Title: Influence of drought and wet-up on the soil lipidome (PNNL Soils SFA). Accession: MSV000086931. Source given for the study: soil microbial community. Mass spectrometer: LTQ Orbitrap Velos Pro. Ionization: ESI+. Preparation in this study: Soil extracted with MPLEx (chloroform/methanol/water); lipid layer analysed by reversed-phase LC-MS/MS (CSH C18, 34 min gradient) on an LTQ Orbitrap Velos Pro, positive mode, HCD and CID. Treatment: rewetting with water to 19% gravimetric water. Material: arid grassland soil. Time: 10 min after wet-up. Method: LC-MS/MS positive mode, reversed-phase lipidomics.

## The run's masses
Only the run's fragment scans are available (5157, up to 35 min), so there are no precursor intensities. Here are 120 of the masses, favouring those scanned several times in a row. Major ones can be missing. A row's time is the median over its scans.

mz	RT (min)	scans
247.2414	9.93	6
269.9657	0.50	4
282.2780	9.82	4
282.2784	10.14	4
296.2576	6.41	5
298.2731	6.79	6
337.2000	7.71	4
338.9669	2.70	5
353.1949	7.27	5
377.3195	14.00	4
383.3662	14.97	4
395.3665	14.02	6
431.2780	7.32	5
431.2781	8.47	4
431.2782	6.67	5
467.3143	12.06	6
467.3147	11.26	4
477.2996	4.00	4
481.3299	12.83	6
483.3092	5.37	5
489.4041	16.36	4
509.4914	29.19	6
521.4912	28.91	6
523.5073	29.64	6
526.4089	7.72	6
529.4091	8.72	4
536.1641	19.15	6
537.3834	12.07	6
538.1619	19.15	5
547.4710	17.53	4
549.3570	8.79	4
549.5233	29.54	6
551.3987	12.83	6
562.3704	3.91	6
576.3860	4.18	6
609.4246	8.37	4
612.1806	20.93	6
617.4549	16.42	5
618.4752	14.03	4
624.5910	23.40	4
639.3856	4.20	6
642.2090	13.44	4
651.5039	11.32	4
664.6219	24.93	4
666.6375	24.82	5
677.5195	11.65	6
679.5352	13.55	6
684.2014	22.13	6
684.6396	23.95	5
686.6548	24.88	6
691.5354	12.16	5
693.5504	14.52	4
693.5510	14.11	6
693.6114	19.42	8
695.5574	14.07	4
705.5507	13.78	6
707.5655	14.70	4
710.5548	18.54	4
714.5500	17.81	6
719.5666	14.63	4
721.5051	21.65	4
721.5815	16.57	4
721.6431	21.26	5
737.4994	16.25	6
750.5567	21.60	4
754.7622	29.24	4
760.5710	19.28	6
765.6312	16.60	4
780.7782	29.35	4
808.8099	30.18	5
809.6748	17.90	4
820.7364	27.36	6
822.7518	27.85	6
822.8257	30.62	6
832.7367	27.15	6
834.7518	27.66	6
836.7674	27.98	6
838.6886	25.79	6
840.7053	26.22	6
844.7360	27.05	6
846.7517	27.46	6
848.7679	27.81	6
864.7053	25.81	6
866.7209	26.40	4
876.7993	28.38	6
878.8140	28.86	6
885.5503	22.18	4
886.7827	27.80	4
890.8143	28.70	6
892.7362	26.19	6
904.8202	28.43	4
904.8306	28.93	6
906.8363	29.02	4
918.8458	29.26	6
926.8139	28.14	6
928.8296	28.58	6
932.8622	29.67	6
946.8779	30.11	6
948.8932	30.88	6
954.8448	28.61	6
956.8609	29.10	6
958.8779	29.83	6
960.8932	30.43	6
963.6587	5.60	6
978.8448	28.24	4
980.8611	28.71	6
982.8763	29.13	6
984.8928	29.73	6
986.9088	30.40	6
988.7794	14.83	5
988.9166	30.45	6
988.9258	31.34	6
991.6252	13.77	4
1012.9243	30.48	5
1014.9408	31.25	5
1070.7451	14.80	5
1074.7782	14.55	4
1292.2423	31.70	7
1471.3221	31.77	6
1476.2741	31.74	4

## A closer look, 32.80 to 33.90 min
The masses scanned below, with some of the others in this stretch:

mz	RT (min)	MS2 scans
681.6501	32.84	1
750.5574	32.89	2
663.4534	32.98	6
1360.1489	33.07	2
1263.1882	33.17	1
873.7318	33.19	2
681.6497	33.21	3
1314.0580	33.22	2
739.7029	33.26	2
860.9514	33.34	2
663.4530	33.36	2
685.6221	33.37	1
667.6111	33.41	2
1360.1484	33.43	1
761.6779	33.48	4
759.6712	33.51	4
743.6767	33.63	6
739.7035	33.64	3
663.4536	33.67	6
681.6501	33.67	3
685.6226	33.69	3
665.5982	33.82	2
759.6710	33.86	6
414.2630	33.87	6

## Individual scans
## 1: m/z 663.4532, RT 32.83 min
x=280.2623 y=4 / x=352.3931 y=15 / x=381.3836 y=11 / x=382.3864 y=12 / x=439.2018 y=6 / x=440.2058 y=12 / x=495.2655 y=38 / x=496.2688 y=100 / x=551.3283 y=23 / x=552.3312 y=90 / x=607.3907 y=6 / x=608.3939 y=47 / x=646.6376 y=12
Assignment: Ion formula C42H64O4P+; adduct and structure open.

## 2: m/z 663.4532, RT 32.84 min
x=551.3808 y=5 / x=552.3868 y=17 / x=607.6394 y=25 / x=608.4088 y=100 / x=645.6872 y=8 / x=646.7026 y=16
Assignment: Ion formula C42H64O4P+; adduct and structure open. This scan alone may not settle the call.

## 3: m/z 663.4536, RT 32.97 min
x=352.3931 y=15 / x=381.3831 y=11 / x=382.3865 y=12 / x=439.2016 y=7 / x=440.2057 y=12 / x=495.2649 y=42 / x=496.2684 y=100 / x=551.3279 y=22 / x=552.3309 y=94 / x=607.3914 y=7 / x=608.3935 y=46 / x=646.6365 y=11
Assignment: Ion formula C42H64O4P+; adduct and structure open.

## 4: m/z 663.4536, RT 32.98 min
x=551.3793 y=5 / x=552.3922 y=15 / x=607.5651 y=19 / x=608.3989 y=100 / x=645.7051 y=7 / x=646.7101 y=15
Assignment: [M+H]+ of C42H63O4P, probably Tris(2,4-di-tert-butylphenyl)phosphate, CC(C)(C)c1ccc(OP(=O)(Oc2ccc(C(C)(C)C)cc2C(C)(C)C)Oc2ccc(C(C)(C)C)cc2C(C)(C)C)c(C(C)(C)C)c1. This scan alone may not settle the call. (p = 0.77).
Ranked candidates for C42H63O4P [M+H]+:
Tris(2,4-di-tert-butylphenyl)phosphate, CC(C)(C)c1ccc(OP(=O)(Oc2ccc(C(C)(C)C)cc2C(C)(C)C)Oc2ccc(C(C)(C)C)cc2C(C)(C)C)c(C(C)(C)C)c1: 0.77
none of these: 0.23
Assigned peaks:
608.3989: C38H57O4P+•

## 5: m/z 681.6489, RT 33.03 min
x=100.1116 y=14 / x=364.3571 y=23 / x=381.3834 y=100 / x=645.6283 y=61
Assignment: Tentatively CCCCCCC(O)CCCCCCCCCCC(=O)NCCCCCCNC(=O)CCCCCCCCCCC(O)CCCCCC or a related isomer (C42H84N2O4, [M+H]+). (p = 0.59).
Assigned peaks:
100.1116: C6H14N+
364.3571: C24H46NO+
381.3834: C24H49N2O+
645.6283: C42H81N2O2+ (loss of 2 H2O)

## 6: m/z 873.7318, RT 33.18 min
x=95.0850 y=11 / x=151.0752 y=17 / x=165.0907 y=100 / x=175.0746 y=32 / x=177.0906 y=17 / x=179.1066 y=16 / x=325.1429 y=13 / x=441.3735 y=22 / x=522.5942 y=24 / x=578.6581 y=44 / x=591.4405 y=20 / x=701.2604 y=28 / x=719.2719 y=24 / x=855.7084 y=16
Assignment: Low-mass fragments fit 95.0850 C7H11+.

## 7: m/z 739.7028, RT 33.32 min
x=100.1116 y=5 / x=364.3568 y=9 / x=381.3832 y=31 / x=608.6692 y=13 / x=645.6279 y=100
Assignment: Ranked ion formulas (unconfirmed): C49H91N2O2+ 0.54. Under C49H91N2O2+: fragment formulas: 645.6279 C42H81N2O2+, 608.6692 C41H86NO+, 381.3832 C24H49N2O+, 364.3568 C24H46NO+, 100.1116 C6H14N+.

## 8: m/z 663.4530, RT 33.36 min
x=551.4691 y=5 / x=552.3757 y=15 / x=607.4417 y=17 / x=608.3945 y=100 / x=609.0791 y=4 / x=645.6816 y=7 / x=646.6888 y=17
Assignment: [M+H]+ of C42H63O4P, probably Tris(2,4-di-tert-butylphenyl)phosphate, CC(C)(C)c1ccc(OP(=O)(Oc2ccc(C(C)(C)C)cc2C(C)(C)C)Oc2ccc(C(C)(C)C)cc2C(C)(C)C)c(C(C)(C)C)c1. This scan alone may not settle the call. (p = 0.77).
Ranked candidates for C42H63O4P [M+H]+:
Tris(2,4-di-tert-butylphenyl)phosphate, CC(C)(C)c1ccc(OP(=O)(Oc2ccc(C(C)(C)C)cc2C(C)(C)C)Oc2ccc(C(C)(C)C)cc2C(C)(C)C)c(C(C)(C)C)c1: 0.77
none of these: 0.23
Assigned peaks:
608.3945: C38H57O4P+•

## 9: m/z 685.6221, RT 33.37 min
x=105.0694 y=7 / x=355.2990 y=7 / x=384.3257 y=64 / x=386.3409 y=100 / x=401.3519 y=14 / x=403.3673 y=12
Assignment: Tentative composition C44H81N2O3+. (p = 0.67).
Ranked candidates for C44H80N2O3 [M+H]+:
CCCCCCCCCCCCCCCCCC(=O)NCc1cccc(CNC(=O)CCCCCCCCCCC(O)CCCCCC)c1: 0.15
CCCCCCCCCCCCCCCCCC(=O)NCc1ccc(CNC(=O)CCCCCCCCCCC(O)CCCCCC)cc1 (in silico): 0.04
none of these: 0.81
Assigned peaks:
105.0694: C8H9+
355.2990: C25H39O+
384.3257: C26H42NO+
386.3409: C26H44NO+
401.3519: C26H45N2O+
403.3673: C26H47N2O+

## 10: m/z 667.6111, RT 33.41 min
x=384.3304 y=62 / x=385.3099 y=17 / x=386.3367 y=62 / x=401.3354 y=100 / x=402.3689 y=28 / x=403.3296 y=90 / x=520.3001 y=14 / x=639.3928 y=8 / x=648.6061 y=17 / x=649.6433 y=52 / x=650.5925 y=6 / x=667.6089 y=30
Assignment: Tentative composition C44H79N2O2+. This scan alone may not settle the call. Much of the strong signal is not assigned to this ion.

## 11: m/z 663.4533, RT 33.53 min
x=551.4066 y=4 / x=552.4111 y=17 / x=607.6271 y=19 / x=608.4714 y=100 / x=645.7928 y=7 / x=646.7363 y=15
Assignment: Ion formula C42H64O4P+; adduct and structure open. This scan alone may not settle the call. Much of the strong signal is not assigned to this ion.

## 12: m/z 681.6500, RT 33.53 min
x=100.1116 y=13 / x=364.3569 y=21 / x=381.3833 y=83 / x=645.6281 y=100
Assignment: Tentatively CCCCCCC(O)CCCCCCCCCCC(=O)NCCCCCCNC(=O)CCCCCCCCCCC(O)CCCCCC or a related isomer (C42H84N2O4, [M+H]+). (p = 0.58).
Assigned peaks:
100.1116: C6H14N+
364.3569: C24H46NO+
381.3833: C24H49N2O+
645.6281: C42H81N2O2+ (loss of 2 H2O)

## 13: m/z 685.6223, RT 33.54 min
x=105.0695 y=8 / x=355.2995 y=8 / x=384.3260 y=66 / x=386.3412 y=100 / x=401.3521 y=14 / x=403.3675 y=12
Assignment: Tentative composition C44H81N2O3+. (p = 0.67).
Ranked candidates for C44H80N2O3 [M+H]+:
CCCCCCCCCCCCCCCCCC(=O)NCc1cccc(CNC(=O)CCCCCCCCCCC(O)CCCCCC)c1: 0.15
CCCCCCCCCCCCCCCCCC(=O)NCc1ccc(CNC(=O)CCCCCCCCCCC(O)CCCCCC)cc1 (in silico): 0.04
none of these: 0.81
Assigned peaks:
105.0695: C8H9+
355.2995: C25H39O+
384.3260: C26H42NO+
386.3412: C26H44NO+
401.3521: C26H45N2O+
403.3675: C26H47N2O+

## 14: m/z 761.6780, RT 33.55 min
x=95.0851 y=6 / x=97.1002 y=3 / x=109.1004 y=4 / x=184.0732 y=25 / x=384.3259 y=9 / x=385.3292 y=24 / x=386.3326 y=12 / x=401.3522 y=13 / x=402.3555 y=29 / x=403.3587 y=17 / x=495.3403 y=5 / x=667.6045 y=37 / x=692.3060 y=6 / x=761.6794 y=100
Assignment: Low-mass fragments fit 109.1004 C8H13+, 97.1002 C7H13+, 95.0851 C7H11+.

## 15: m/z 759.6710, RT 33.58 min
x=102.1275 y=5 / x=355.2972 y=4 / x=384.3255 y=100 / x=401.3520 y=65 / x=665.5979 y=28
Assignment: Ranked ion formulas (unconfirmed): C44H92N2O5P+ 0.27. Low-mass fragments fit 102.1275 C6H16N+.

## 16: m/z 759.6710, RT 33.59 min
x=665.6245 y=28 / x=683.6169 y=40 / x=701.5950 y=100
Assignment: Ranked ion formulas (unconfirmed): C44H92N2O5P+ 0.08.

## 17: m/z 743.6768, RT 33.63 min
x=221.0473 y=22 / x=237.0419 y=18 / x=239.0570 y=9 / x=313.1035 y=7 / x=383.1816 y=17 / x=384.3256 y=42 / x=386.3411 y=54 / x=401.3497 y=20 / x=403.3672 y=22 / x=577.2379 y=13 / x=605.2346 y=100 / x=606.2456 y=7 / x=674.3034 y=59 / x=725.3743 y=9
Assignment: Tentative composition C49H88N2NaO+. This scan alone may not settle the call.

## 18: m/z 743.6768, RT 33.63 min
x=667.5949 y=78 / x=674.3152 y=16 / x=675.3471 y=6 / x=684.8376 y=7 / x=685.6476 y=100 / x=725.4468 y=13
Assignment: Tentative composition C49H88N2NaO+. This scan alone may not settle the call.

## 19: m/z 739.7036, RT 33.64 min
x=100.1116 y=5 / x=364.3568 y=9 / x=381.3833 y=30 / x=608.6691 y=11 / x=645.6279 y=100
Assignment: Ranked ion formulas (unconfirmed): C49H91N2O2+ 0.75. Under C49H91N2O2+: fragment formulas: 645.6279 C42H81N2O2+, 608.6691 C41H86NO+, 381.3833 C24H49N2O+, 364.3568 C24H46NO+, 100.1116 C6H14N+.

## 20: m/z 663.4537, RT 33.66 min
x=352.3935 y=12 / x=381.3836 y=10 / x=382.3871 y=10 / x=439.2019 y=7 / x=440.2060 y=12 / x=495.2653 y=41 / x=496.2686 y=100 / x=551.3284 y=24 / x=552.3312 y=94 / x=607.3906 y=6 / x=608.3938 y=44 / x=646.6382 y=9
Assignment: Ion formula C42H64O4P+; adduct and structure open.

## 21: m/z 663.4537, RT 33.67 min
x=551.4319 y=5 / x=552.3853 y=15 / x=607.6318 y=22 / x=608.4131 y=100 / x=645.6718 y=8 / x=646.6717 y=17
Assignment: [M+H]+ of C42H63O4P, probably Tris(2,4-di-tert-butylphenyl)phosphate, CC(C)(C)c1ccc(OP(=O)(Oc2ccc(C(C)(C)C)cc2C(C)(C)C)Oc2ccc(C(C)(C)C)cc2C(C)(C)C)c(C(C)(C)C)c1. (p = 0.77). Class: Organic phosphoric acids and derivatives. This scan alone may not settle the call.
Ranked candidates for C42H63O4P [M+H]+:
Tris(2,4-di-tert-butylphenyl)phosphate, CC(C)(C)c1ccc(OP(=O)(Oc2ccc(C(C)(C)C)cc2C(C)(C)C)Oc2ccc(C(C)(C)C)cc2C(C)(C)C)c(C(C)(C)C)c1: 0.77
none of these: 0.23

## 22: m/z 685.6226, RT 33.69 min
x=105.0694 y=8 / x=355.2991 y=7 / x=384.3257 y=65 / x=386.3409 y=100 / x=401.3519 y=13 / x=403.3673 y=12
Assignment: Tentative composition C44H81N2O3+. (p = 0.67).
Ranked candidates for C44H80N2O3 [M+H]+:
CCCCCCCCCCCCCCCCCC(=O)NCc1cccc(CNC(=O)CCCCCCCCCCC(O)CCCCCC)c1: 0.15
CCCCCCCCCCCCCCCCCC(=O)NCc1ccc(CNC(=O)CCCCCCCCCCC(O)CCCCCC)cc1 (in silico): 0.04
none of these: 0.81
Assigned peaks:
105.0694: C8H9+
355.2991: C25H39O+
384.3257: C26H42NO+
386.3409: C26H44NO+
401.3519: C26H45N2O+
403.3673: C26H47N2O+

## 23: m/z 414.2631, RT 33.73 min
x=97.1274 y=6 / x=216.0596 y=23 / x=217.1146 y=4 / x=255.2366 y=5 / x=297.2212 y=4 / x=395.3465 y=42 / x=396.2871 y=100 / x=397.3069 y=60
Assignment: Ion formula C25H36NO4+; adduct and structure open. This scan alone may not settle the call. Much of the strong signal is not assigned to this ion.

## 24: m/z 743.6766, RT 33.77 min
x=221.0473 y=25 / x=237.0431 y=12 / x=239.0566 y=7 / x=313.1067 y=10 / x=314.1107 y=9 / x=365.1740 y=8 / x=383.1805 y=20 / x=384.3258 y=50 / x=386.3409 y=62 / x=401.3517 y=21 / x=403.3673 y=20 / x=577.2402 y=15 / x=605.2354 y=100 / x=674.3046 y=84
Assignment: No annotation.

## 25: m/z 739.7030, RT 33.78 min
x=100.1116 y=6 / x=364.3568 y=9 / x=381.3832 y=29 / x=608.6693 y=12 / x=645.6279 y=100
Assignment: Ranked ion formulas (unconfirmed): C49H91N2O2+ 0.56. Under C49H91N2O2+: fragment formulas: 645.6279 C42H81N2O2+, 608.6693 C41H86NO+, 381.3832 C24H49N2O+, 364.3568 C24H46NO+, 100.1116 C6H14N+.

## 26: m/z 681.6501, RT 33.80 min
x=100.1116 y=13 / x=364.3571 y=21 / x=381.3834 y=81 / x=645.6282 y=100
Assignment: Tentatively CCCCCCC(O)CCCCCCCCCCC(=O)NCCCCCCNC(=O)CCCCCCCCCCC(O)CCCCCC or a related isomer (C42H84N2O4, [M+H]+). (p = 0.58). Class: Fatty Acyls.
Assigned peaks:
100.1116: C6H14N+
364.3571: C24H46NO+
381.3834: C24H49N2O+
645.6282: C42H81N2O2+ (loss of 2 H2O)

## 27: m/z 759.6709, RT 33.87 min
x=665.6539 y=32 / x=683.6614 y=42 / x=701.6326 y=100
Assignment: Ranked ion formulas (unconfirmed): C44H92N2O5P+ 0.09.

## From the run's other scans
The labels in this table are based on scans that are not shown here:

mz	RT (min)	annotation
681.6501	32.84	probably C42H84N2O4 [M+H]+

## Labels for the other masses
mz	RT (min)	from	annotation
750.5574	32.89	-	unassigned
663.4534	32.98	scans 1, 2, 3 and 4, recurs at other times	likely Tris(2,4-di-tert-butylphenyl)phosphate, C42H63O4P [M+H]+, usually a lab contaminant (perhaps background, or a peak's tail)
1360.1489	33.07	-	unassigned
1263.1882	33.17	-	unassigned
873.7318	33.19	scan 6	unassigned
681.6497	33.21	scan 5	tentatively CCCCCCC(O)CCCCCCCCCCC(=O)NCCCCCCNC(=O)CCCCCCCCCCC(O)CCCCCC or an isomer, C42H84N2O4 [M+H]+, usually a lab contaminant
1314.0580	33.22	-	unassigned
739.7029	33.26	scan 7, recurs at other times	unassigned (perhaps background, or a peak's tail)
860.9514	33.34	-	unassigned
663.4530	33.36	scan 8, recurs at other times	likely Tris(2,4-di-tert-butylphenyl)phosphate, C42H63O4P [M+H]+, usually a lab contaminant (perhaps background, or a peak's tail)
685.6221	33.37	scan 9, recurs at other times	tentatively C44H81N2O3+ (perhaps background, or a peak's tail)
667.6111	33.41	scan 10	tentatively C44H79N2O2+ (the spectrum may be mixed)
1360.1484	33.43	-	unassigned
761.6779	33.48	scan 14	unassigned
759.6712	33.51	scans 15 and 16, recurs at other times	unassigned (perhaps background, or a peak's tail)
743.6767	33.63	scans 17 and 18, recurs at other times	tentatively C49H88N2NaO+ (perhaps background, or a peak's tail)
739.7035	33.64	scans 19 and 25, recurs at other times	unassigned (perhaps background, or a peak's tail)
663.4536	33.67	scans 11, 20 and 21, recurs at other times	likely Tris(2,4-di-tert-butylphenyl)phosphate, C42H63O4P [M+H]+, usually a lab contaminant (perhaps background, or a peak's tail)
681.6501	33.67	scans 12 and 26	tentatively CCCCCCC(O)CCCCCCCCCCC(=O)NCCCCCCNC(=O)CCCCCCCCCCC(O)CCCCCC or an isomer, C42H84N2O4 [M+H]+, usually a lab contaminant
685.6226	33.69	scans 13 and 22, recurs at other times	tentatively C44H81N2O3+ (perhaps background, or a peak's tail)
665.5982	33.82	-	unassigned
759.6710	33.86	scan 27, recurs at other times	unassigned (perhaps background, or a peak's tail)
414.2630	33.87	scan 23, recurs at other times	probably C25H36NO4+ (the spectrum may be mixed) (perhaps background, or a peak's tail)